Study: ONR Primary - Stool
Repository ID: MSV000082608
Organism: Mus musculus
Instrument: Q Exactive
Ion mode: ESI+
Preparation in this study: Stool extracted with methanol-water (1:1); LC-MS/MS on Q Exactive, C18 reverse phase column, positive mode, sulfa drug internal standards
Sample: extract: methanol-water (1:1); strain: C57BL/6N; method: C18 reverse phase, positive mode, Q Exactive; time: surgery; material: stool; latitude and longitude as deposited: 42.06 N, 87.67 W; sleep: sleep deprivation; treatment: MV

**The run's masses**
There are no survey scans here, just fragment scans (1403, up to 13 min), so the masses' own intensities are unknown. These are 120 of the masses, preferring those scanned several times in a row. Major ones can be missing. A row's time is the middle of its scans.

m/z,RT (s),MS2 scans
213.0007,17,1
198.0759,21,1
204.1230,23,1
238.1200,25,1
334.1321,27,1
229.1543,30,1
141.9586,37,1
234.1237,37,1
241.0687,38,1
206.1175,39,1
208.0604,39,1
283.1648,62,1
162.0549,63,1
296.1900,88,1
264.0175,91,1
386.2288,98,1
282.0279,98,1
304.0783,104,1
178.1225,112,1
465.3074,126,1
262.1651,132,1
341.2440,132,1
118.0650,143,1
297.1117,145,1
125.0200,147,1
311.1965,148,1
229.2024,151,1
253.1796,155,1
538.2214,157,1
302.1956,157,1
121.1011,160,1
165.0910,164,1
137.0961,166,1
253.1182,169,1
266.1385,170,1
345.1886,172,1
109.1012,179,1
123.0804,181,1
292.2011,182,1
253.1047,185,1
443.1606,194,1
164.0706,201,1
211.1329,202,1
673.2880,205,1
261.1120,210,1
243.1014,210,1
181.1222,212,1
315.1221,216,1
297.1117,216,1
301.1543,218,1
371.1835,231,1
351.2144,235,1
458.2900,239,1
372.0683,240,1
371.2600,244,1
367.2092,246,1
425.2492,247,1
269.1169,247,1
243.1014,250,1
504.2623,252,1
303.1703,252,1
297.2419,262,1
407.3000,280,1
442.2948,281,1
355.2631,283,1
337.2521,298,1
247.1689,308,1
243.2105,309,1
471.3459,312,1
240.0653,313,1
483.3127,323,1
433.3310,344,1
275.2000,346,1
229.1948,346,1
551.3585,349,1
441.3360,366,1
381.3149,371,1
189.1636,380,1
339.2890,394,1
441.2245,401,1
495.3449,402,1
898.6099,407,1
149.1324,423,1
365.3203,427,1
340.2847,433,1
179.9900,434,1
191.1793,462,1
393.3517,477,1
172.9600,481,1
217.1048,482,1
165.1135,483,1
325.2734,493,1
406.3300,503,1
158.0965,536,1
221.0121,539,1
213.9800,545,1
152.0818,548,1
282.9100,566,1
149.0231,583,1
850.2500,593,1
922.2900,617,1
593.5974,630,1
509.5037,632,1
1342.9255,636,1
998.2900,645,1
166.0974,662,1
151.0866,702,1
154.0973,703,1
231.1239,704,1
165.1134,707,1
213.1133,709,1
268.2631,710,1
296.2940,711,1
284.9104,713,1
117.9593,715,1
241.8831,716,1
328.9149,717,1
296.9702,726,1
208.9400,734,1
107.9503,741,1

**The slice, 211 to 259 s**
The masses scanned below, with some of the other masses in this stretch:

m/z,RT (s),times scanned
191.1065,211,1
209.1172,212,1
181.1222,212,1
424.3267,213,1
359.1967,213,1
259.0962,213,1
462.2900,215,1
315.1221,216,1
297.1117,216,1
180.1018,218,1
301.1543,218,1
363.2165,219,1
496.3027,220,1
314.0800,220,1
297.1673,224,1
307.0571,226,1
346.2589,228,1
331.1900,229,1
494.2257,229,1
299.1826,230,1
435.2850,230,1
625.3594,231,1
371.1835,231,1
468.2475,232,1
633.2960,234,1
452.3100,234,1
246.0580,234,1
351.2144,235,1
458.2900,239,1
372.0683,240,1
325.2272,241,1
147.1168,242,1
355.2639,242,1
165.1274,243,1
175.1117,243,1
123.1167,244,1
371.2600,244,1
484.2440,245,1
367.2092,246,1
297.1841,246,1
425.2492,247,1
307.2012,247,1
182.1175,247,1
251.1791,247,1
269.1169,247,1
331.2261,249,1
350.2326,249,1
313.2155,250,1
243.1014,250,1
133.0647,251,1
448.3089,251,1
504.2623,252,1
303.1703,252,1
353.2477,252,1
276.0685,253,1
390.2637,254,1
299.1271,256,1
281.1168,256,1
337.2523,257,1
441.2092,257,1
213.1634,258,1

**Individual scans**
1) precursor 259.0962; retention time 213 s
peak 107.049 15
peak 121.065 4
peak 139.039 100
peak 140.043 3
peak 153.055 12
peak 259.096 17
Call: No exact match. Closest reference: Afzelechin, Oc1ccc(C2Oc3cc(O)cc(O)c3CC2O)cc1 ([M+H]+ 275.0914), shifted by -15.9949 (-O). Ion C15H15O4+, neutral C15H14O4. The link is tentative.
Peak assignments: 107.049 = C7H7O+; 121.065 = C8H9O+; 139.039 = C7H7O3+; 153.055 = C8H9O3+; 259.096 = C15H15O4+ (precursor)

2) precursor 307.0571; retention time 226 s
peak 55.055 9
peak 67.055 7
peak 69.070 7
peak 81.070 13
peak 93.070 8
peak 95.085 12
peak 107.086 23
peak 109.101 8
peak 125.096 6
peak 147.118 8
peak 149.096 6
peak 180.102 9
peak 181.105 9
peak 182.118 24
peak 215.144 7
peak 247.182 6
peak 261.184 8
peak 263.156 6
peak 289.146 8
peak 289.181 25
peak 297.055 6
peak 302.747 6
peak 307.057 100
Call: Ion formula C16H12NaO5+; adduct and structure open. This ion alone may not settle the call.

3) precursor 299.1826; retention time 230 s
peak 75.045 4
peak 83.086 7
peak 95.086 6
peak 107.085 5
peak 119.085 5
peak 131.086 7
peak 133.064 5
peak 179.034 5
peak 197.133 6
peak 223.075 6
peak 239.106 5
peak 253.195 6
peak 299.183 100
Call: Ion formula probably C14H28NaO5+. This ion alone may not settle the call. Confidence 0.84.
Peak assignments: 75.045 = C3H7O2+; 83.086 = C6H11+; 95.086 = C7H11+; 107.085 = C8H11+; 119.085 = C9H11+; 131.086 = C10H11+; 133.064 = C9H9O+; 299.183 = C14H28NaO5+ (precursor)

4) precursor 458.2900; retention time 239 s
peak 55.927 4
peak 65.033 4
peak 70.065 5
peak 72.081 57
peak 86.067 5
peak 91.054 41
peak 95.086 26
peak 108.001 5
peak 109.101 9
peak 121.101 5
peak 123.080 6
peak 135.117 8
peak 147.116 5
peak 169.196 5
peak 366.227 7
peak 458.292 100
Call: Ion formula probably C27H40NO5+. Confidence 0.82.
Peak assignments: 70.065 = C4H8N+; 72.081 = C4H10N+; 91.054 = C7H7+; 95.086 = C7H11+; 109.101 = C8H13+; 121.101 = C9H13+; 123.080 = C8H11O+; 135.117 = C10H15+; 147.116 = C11H15+; 169.196 = C12H25+; 366.227 = C20H32NO5+ loss of C7H8; 458.292 = C27H40NO5+ (precursor)

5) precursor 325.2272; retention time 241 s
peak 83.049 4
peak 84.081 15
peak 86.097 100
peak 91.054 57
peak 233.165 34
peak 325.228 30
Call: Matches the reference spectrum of Denatonium. Formula C21H29N2O, ion [M]+, structure CC[N+](CC)(CC(=O)Nc1c(C)cccc1C)Cc1ccccc1. Belongs to Carboxylic acids and derivatives.
Peak assignments: 84.081 = C5H10N+; 86.097 = C5H12N+; 91.054 = C7H7+ benzyl/tropylium; 233.165 = C14H21N2O+ loss of C7H8; 325.228 = C21H29N2O+ (precursor)

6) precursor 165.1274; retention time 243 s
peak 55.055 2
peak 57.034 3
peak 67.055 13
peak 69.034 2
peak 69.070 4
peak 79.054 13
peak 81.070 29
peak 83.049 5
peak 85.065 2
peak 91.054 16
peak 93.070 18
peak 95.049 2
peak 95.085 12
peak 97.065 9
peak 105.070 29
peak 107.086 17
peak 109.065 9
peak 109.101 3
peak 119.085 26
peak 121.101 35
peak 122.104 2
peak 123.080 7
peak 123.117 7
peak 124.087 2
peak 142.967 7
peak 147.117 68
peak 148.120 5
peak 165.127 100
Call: Ion formula C11H17O+; adduct and structure open. Confidence 1.00. Class: Organooxygen compounds. May be an in-source fragment.
Peak assignments: 57.034 = C3H5O+; 67.055 = C5H7+ loss of C6H10O; 69.070 = C5H9+ loss of C6H8O; 79.054 = C6H7+ loss of C5H10O; 81.070 = C6H9+ loss of C5H8O; 83.049 = C5H7O+ loss of C6H10; 91.054 = C7H7+ loss of C4H10O; 93.070 = C7H9+ loss of C4H8O; 95.085 = C7H11+ loss of C4H6O; 97.065 = C6H9O+ loss of C5H8; 105.070 = C8H9+ loss of C3H8O; 107.086 = C8H11+ loss of C3H6O; 109.065 = C7H9O+ loss of C4H8; 109.101 = C8H13+ loss of C3H4O; 119.085 = C9H11+ loss of C2H6O; 121.101 = C9H13+ loss of C2H4O; 123.080 = C8H11O+ loss of C3H6; 123.117 = C9H15+ loss of C2H2O; 147.117 = C11H15+ loss of H2O; 165.127 = C11H17O+ (precursor)

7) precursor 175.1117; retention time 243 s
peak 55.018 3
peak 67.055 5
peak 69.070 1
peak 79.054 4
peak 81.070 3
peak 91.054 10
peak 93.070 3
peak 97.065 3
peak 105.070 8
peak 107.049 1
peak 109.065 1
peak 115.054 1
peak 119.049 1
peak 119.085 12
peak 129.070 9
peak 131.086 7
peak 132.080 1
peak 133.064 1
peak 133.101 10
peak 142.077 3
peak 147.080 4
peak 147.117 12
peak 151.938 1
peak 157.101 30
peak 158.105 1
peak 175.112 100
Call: Ion formula C12H15O+; adduct and structure open. May be an in-source fragment. Confidence 1.00.
Peak assignments: 55.018 = C3H3O+; 67.055 = C5H7+; 69.070 = C5H9+; 79.054 = C6H7+ loss of C6H8O; 81.070 = C6H9+ loss of C6H6O; 91.054 = C7H7+ loss of C5H8O; 93.070 = C7H9+ loss of C5H6O; 97.065 = C6H9O+ loss of C6H6; 105.070 = C8H9+ loss of C4H6O; 107.049 = C7H7O+ loss of C5H8; 119.085 = C9H11+ loss of C3H4O; 129.070 = C10H9+ loss of C2H6O; 131.086 = C10H11+ loss of C2H4O; 133.101 = C10H13+ loss of C2H2O; 147.080 = C10H11O+ loss of C2H4; 147.117 = C11H15+ loss of CO; 157.101 = C12H13+ loss of H2O; 175.112 = C12H15O+ (precursor)

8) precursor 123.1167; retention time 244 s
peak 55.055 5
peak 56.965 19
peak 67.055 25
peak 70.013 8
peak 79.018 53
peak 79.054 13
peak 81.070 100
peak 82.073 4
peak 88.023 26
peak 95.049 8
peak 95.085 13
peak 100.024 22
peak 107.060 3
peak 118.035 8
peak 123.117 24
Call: Ion formula C9H15+; adduct and structure open. May be an in-source fragment. Confidence 1.00.
Peak assignments: 55.055 = C4H7+ loss of C5H8; 67.055 = C5H7+ loss of C4H8; 79.054 = C6H7+ loss of C3H8; 81.070 = C6H9+ loss of C3H6; 95.085 = C7H11+ loss of C2H4; 123.117 = C9H15+ (precursor)

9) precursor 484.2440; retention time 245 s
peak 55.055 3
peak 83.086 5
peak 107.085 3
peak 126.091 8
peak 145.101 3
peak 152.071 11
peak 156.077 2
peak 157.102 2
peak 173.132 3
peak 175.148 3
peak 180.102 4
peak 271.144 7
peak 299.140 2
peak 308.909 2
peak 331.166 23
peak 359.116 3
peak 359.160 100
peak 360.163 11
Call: Ion formula C26H34N3O6+; adduct and structure open. Confidence 0.98. Class: Tetrapyrroles and derivatives.
Peak assignments: 83.086 = C6H11+; 126.091 = C7H12NO+; 152.071 = C8H10NO2+; 271.144 = C16H19N2O2+; 331.166 = C18H23N2O4+; 359.160 = C19H23N2O5+

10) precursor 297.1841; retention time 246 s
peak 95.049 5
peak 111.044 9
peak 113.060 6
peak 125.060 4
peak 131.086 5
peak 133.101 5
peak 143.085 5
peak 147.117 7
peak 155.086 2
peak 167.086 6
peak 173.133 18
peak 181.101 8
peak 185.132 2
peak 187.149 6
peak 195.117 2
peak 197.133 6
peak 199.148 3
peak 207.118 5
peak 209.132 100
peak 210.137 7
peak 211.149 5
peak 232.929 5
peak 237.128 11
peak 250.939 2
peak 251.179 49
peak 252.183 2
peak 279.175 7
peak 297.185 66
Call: Likely formula C20H24O2 ([M+H]+, ion C20H25O2+). Confidence 0.94.
Peak assignments: 95.049 = C6H7O+; 111.044 = C6H7O2+; 113.060 = C6H9O2+; 125.060 = C7H9O2+; 131.086 = C10H11+; 133.101 = C10H13+; 143.085 = C11H11+; 147.117 = C11H15+; 167.086 = C13H11+; 173.133 = C13H17+; 181.101 = C14H13+; 187.149 = C14H19+; 197.133 = C15H17+; 209.132 = C16H17+ loss of C4H8O2; 237.128 = C17H17O+ loss of C3H8O; 251.179 = C19H23+ loss of CH2O2; 279.175 = C20H23O+ loss of H2O; 297.185 = C20H25O2+ (precursor)
Candidates for C20H24O2 [M+H]+, with the chance of each: CC(C)c1ccc2c(c1)CCC1C3=C(CCC21C)C(=O)OC3 (0.44); not listed (0.56)

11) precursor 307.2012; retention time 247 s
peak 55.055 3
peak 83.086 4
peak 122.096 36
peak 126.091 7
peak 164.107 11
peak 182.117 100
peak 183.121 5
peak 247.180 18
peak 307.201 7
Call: Ion formula probably C17H27N2O3+. Confidence 0.51.
Peak assignments: 83.086 = C6H11+; 122.096 = C8H12N+; 126.091 = C7H12NO+; 164.107 = C10H14NO+; 182.117 = C10H16NO2+; 247.180 = C15H23N2O+ loss of C2H4O2; 307.201 = C17H27N2O3+ (precursor)

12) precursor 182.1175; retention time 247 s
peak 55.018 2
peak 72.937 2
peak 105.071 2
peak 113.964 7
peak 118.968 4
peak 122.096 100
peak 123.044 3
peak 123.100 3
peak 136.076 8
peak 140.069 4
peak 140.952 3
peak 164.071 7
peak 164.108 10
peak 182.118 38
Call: Likely formula C10H15NO2 ([M+H]+, ion C10H16NO2+). Confidence 0.96.
Peak assignments: 122.096 = C8H12N+ loss of C2H4O2; 136.076 = C8H10NO+ loss of C2H6O; 164.108 = C10H14NO+ loss of H2O; 182.118 = C10H16NO2+ (precursor)

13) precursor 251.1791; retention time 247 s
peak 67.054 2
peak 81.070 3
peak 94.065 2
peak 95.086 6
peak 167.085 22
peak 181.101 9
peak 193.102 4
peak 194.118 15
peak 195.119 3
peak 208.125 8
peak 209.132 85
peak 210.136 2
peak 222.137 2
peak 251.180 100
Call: Ion formula C19H23+; adduct and structure open. Confidence 1.00.
Peak assignments: 95.086 = C7H11+; 167.085 = C13H11+ loss of C6H12; 181.101 = C14H13+ loss of C5H10; 193.102 = C15H13+ loss of C4H10; 209.132 = C16H17+ loss of C3H6; 251.180 = C19H23+ (precursor)

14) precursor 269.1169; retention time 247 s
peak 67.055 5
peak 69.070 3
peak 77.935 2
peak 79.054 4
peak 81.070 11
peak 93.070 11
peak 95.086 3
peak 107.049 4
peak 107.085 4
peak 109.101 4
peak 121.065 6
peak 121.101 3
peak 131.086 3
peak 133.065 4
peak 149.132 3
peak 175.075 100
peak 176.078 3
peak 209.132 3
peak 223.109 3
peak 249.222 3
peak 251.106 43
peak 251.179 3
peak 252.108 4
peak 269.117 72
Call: Ion formula C17H17O3+; adduct and structure open. Confidence 1.00.
Peak assignments: 67.055 = C5H7+; 79.054 = C6H7+; 81.070 = C6H9+; 93.070 = C7H9+; 107.049 = C7H7O+; 121.065 = C8H9O+; 175.075 = C11H11O2+ loss of C6H6O; 251.106 = C17H15O2+ loss of H2O; 269.117 = C17H17O3+ (precursor)

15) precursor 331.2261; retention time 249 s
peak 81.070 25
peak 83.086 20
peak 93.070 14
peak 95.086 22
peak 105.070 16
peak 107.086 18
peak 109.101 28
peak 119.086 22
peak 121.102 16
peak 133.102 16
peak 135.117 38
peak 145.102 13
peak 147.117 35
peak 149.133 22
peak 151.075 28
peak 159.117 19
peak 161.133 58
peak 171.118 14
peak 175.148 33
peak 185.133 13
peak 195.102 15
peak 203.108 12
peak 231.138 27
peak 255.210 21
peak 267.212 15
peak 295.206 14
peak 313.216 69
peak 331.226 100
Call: Ion formula C21H31O3+; adduct and structure open. Confidence 0.99. Class: Steroids and steroid derivatives.
Peak assignments: 81.070 = C6H9+; 83.086 = C6H11+; 93.070 = C7H9+; 95.086 = C7H11+; 105.070 = C8H9+; 107.086 = C8H11+; 109.101 = C8H13+; 119.086 = C9H11+; 121.102 = C9H13+; 133.102 = C10H13+; 135.117 = C10H15+; 145.102 = C11H13+; 147.117 = C11H15+; 149.133 = C11H17+; 151.075 = C9H11O2+; 159.117 = C12H15+; 161.133 = C12H17+; 175.148 = C13H19+; 185.133 = C14H17+; 195.102 = C11H15O3+; 231.138 = C15H19O2+; 255.210 = C19H27+ loss of C2H4O3; 295.206 = C21H27O+ loss of 2 H2O; 313.216 = C21H29O2+ loss of H2O; 331.226 = C21H31O3+ (precursor)

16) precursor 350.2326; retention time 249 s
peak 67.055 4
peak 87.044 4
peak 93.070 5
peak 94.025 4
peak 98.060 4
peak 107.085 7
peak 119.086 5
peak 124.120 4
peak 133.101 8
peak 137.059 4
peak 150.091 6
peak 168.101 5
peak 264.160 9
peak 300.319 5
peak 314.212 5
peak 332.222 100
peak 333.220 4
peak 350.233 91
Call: Ion formula C20H32NO4+; adduct and structure open. Confidence 1.00.
Peak assignments: 67.055 = C5H7+; 87.044 = C4H7O2+; 93.070 = C7H9+; 107.085 = C8H11+; 119.086 = C9H11+; 133.101 = C10H13+; 137.059 = C8H9O2+; 150.091 = C9H12NO+; 168.101 = C9H14NO2+; 264.160 = C15H22NO3+ loss of C5H10O; 314.212 = C20H28NO2+ loss of 2 H2O; 332.222 = C20H30NO3+ loss of H2O; 350.233 = C20H32NO4+ (precursor)

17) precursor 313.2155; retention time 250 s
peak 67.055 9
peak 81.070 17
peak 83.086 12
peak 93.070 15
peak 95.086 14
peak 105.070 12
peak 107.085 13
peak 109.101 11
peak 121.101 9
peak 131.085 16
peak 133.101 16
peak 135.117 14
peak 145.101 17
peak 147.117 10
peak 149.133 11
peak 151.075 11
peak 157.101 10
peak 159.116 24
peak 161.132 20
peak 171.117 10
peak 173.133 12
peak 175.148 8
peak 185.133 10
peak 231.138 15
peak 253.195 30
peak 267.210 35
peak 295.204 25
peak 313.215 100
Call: Ion formula C21H29O2+; adduct and structure open. Confidence 0.99.
Peak assignments: 67.055 = C5H7+; 81.070 = C6H9+; 83.086 = C6H11+; 93.070 = C7H9+; 95.086 = C7H11+; 105.070 = C8H9+; 107.085 = C8H11+; 109.101 = C8H13+; 121.101 = C9H13+; 131.085 = C10H11+; 133.101 = C10H13+; 135.117 = C10H15+; 145.101 = C11H13+; 147.117 = C11H15+; 149.133 = C11H17+; 151.075 = C9H11O2+; 157.101 = C12H13+; 159.116 = C12H15+; 161.132 = C12H17+; 171.117 = C13H15+; 173.133 = C13H17+; 175.148 = C13H19+; 185.133 = C14H17+; 231.138 = C15H19O2+ loss of C6H10; 253.195 = C19H25+ loss of C2H4O2; 267.210 = C20H27+ loss of CH2O2; 313.215 = C21H29O2+ (precursor)

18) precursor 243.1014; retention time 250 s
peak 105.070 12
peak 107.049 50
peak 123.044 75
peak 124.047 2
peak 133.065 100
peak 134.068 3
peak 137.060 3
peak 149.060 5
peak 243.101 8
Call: [M+H]+, C15H14O3, Oc1ccc(C2COc3cc(O)ccc3C2)cc1, Equol [level 2]. (Phenylpropanoids and polyketides / Isoflavonoids).
Peak assignments: 105.070 = C8H9+; 107.049 = C7H7O+ hydroxybenzyl; 123.044 = C7H7O2+; 133.065 = C9H9O+; 137.060 = C8H9O2+; 149.060 = C9H9O2+ loss of C6H6O; 243.101 = C15H15O3+ (precursor)

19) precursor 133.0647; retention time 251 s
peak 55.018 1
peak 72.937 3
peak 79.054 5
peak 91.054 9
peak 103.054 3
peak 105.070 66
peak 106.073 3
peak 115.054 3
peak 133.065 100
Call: Ion formula C9H9O+; adduct and structure open. Confidence 1.00.
Peak assignments: 79.054 = C6H7+ loss of C3H2O; 91.054 = C7H7+ loss of C2H2O; 103.054 = C8H7+ loss of CH2O; 105.070 = C8H9+ loss of CO; 115.054 = C9H7+ loss of H2O; 133.065 = C9H9O+ (precursor)

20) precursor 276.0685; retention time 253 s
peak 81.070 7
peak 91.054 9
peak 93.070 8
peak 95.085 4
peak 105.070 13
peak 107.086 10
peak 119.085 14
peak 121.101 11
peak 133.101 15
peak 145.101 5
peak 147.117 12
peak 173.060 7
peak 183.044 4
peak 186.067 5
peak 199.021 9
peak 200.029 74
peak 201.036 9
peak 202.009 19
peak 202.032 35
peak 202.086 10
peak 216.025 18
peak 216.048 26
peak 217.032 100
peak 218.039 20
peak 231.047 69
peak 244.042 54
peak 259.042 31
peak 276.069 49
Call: Ion formula C14H14NO3S+; adduct and structure open. Confidence 0.90.
Peak assignments: 81.070 = C6H9+; 91.054 = C7H7+; 93.070 = C7H9+; 105.070 = C8H9+; 107.086 = C8H11+; 119.085 = C9H11+; 145.101 = C11H13+; 173.060 = C11H9O2+; 183.044 = C12H7O2+ loss of C2H7NOS; 199.021 = C12H7OS+ loss of C2H7NO2; 200.029 = C12H8OS+•; 202.009 = C11H6O2S+•; 202.032 = C11H8NOS+ loss of C3H6O2; 202.086 = C12H12NO2+ loss of C2H2OS; 216.025 = C12H8O2S+•; 216.048 = C12H10NOS+ loss of C2H4O2; 217.032 = C12H9O2S+ loss of C2H5NO; 218.039 = C12H10O2S+•; 231.047 = C13H11O2S+ loss of CH3NO; 244.042 = C13H10NO2S+ loss of CH4O; 259.042 = C14H11O3S+ loss of NH3; 276.069 = C14H14NO3S+ (precursor)

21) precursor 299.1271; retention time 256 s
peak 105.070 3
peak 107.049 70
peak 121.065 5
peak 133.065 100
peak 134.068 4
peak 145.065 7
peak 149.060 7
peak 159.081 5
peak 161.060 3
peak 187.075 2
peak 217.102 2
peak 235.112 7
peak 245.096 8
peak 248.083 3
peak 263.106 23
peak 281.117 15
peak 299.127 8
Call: Level 2: Enterolactone | C18H18O4 | [M+H]+ | c1ccc(CC2C(=O)OCC2Cc2cccc(O)c2)cc1O. (Lignans, neolignans and related compounds / Furanoid lignans).
Peak assignments: 105.070 = C8H9+; 107.049 = C7H7O+; 121.065 = C8H9O+; 133.065 = C9H9O+; 145.065 = C10H9O+; 149.060 = C9H9O2+; 159.081 = C11H11O+; 161.060 = C10H9O2+; 187.075 = C12H11O2+; 217.102 = C17H13+; 235.112 = C17H15O+ loss of CH2O2 + H2O; 245.096 = C18H13O+ loss of 3 H2O; 263.106 = C18H15O2+ loss of 2 H2O; 281.117 = C18H17O3+ loss of H2O; 299.127 = C18H19O4+ (precursor)

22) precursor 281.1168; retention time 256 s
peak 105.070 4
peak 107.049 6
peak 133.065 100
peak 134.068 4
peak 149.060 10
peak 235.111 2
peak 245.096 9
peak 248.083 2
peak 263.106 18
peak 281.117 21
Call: Appears at about the same time as scan 21, and together they fit one molecule, C18H18O4, as [M+H]+ there and [M+H-H2O]+ here. The ion is then C18H17O3+.
Peak assignments: 107.049 = C7H7O+; 133.065 = C9H9O+; 149.060 = C9H9O2+; 245.096 = C18H13O+ loss of 2 H2O; 263.106 = C18H15O2+ loss of H2O; 281.117 = C18H17O3+ (precursor)

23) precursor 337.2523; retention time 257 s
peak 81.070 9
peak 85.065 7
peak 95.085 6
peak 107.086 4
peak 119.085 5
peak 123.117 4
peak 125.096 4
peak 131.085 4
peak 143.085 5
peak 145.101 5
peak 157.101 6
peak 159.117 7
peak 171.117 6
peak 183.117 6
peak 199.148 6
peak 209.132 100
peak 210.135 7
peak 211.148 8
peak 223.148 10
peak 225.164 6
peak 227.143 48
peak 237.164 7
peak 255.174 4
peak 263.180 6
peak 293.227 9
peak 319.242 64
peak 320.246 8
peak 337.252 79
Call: Ion formula probably C24H33O+. May be an in-source fragment. Confidence 0.84.
Peak assignments: 81.070 = C6H9+; 85.065 = C5H9O+; 95.085 = C7H11+; 107.086 = C8H11+; 119.085 = C9H11+; 123.117 = C9H15+; 125.096 = C8H13O+; 131.085 = C10H11+; 143.085 = C11H11+; 145.101 = C11H13+; 157.101 = C12H13+; 159.117 = C12H15+; 171.117 = C13H15+; 183.117 = C14H15+; 199.148 = C15H19+; 209.132 = C16H17+; 211.148 = C16H19+; 223.148 = C17H19+; 225.164 = C17H21+; 227.143 = C16H19O+; 237.164 = C18H21+; 255.174 = C18H23O+ loss of C6H10; 263.180 = C20H23+ loss of C4H10O; 293.227 = C22H29+ loss of C2H4O; 319.242 = C24H31+ loss of H2O; 337.252 = C24H33O+ (precursor)

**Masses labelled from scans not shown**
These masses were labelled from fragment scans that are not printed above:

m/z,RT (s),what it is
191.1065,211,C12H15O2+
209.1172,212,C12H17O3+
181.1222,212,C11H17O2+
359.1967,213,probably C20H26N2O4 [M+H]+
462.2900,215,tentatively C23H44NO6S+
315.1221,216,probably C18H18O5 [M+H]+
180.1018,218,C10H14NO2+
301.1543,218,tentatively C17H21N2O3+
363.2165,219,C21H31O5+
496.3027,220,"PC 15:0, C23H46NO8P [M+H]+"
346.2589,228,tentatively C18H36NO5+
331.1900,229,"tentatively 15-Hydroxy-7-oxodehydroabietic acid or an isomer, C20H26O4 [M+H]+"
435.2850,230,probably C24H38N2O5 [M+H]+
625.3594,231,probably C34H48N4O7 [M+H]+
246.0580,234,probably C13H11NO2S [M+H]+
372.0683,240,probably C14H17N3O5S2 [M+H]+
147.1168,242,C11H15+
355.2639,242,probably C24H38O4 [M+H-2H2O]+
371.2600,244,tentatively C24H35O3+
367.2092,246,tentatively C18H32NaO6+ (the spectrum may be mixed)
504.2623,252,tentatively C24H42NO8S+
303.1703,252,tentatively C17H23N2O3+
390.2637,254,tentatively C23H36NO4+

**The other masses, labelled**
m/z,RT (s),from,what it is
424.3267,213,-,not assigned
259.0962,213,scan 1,probably C15H14O4 [M+H]+
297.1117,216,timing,probably [M+H-H2O]+ of the molecule that gives 315.1221 (C18H18O5)
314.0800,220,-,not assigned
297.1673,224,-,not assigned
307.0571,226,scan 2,probably C16H12NaO5+
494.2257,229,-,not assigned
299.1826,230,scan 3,tentatively C14H28NaO5+
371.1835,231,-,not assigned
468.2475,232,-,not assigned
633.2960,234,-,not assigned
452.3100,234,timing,probably [M+NH4]+ of the molecule that gives 435.2850 (C24H38N2O5)
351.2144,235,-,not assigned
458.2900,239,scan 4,tentatively C27H40NO5+
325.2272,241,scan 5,"putatively Denatonium, C21H29N2O [M]+, usually a lab contaminant"
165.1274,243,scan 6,C11H17O+
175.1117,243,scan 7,C12H15O+
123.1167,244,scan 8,C9H15+
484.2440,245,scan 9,C26H34N3O6+
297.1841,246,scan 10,probably C20H24O2 [M+H]+
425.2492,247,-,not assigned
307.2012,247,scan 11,tentatively C17H27N2O3+
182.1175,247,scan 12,probably C10H15NO2 [M+H]+
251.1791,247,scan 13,C19H23+
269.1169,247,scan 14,C17H17O3+
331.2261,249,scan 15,C21H31O3+
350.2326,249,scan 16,C20H32NO4+
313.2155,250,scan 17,C21H29O2+
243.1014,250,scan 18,"putatively Equol, C15H14O3 [M+H]+"
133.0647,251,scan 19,C9H9O+
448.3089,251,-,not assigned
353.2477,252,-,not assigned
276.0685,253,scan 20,C14H14NO3S+
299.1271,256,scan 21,"putatively Enterolactone, C18H18O4 [M+H]+"
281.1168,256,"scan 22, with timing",probably [M+H-H2O]+ of the molecule that gives 299.1271 (putatively Enterolactone)
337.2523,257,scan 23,tentatively C24H33O+
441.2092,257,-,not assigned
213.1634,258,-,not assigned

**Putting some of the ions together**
- At 216 s, 2 masses probably come from one molecule, C18H18O5: 315.1221 [M+H]+ and 297.1117 [M+H-H2O]+.
- At 230 s, 2 masses probably come from one molecule, C24H38N2O5: 435.2850 [M+H]+ and 452.3100 [M+NH4]+.
- At 256 s, 2 masses probably come from one molecule, putatively Enterolactone (C18H18O4): 299.1271 [M+H]+ and 281.1168 [M+H-H2O]+.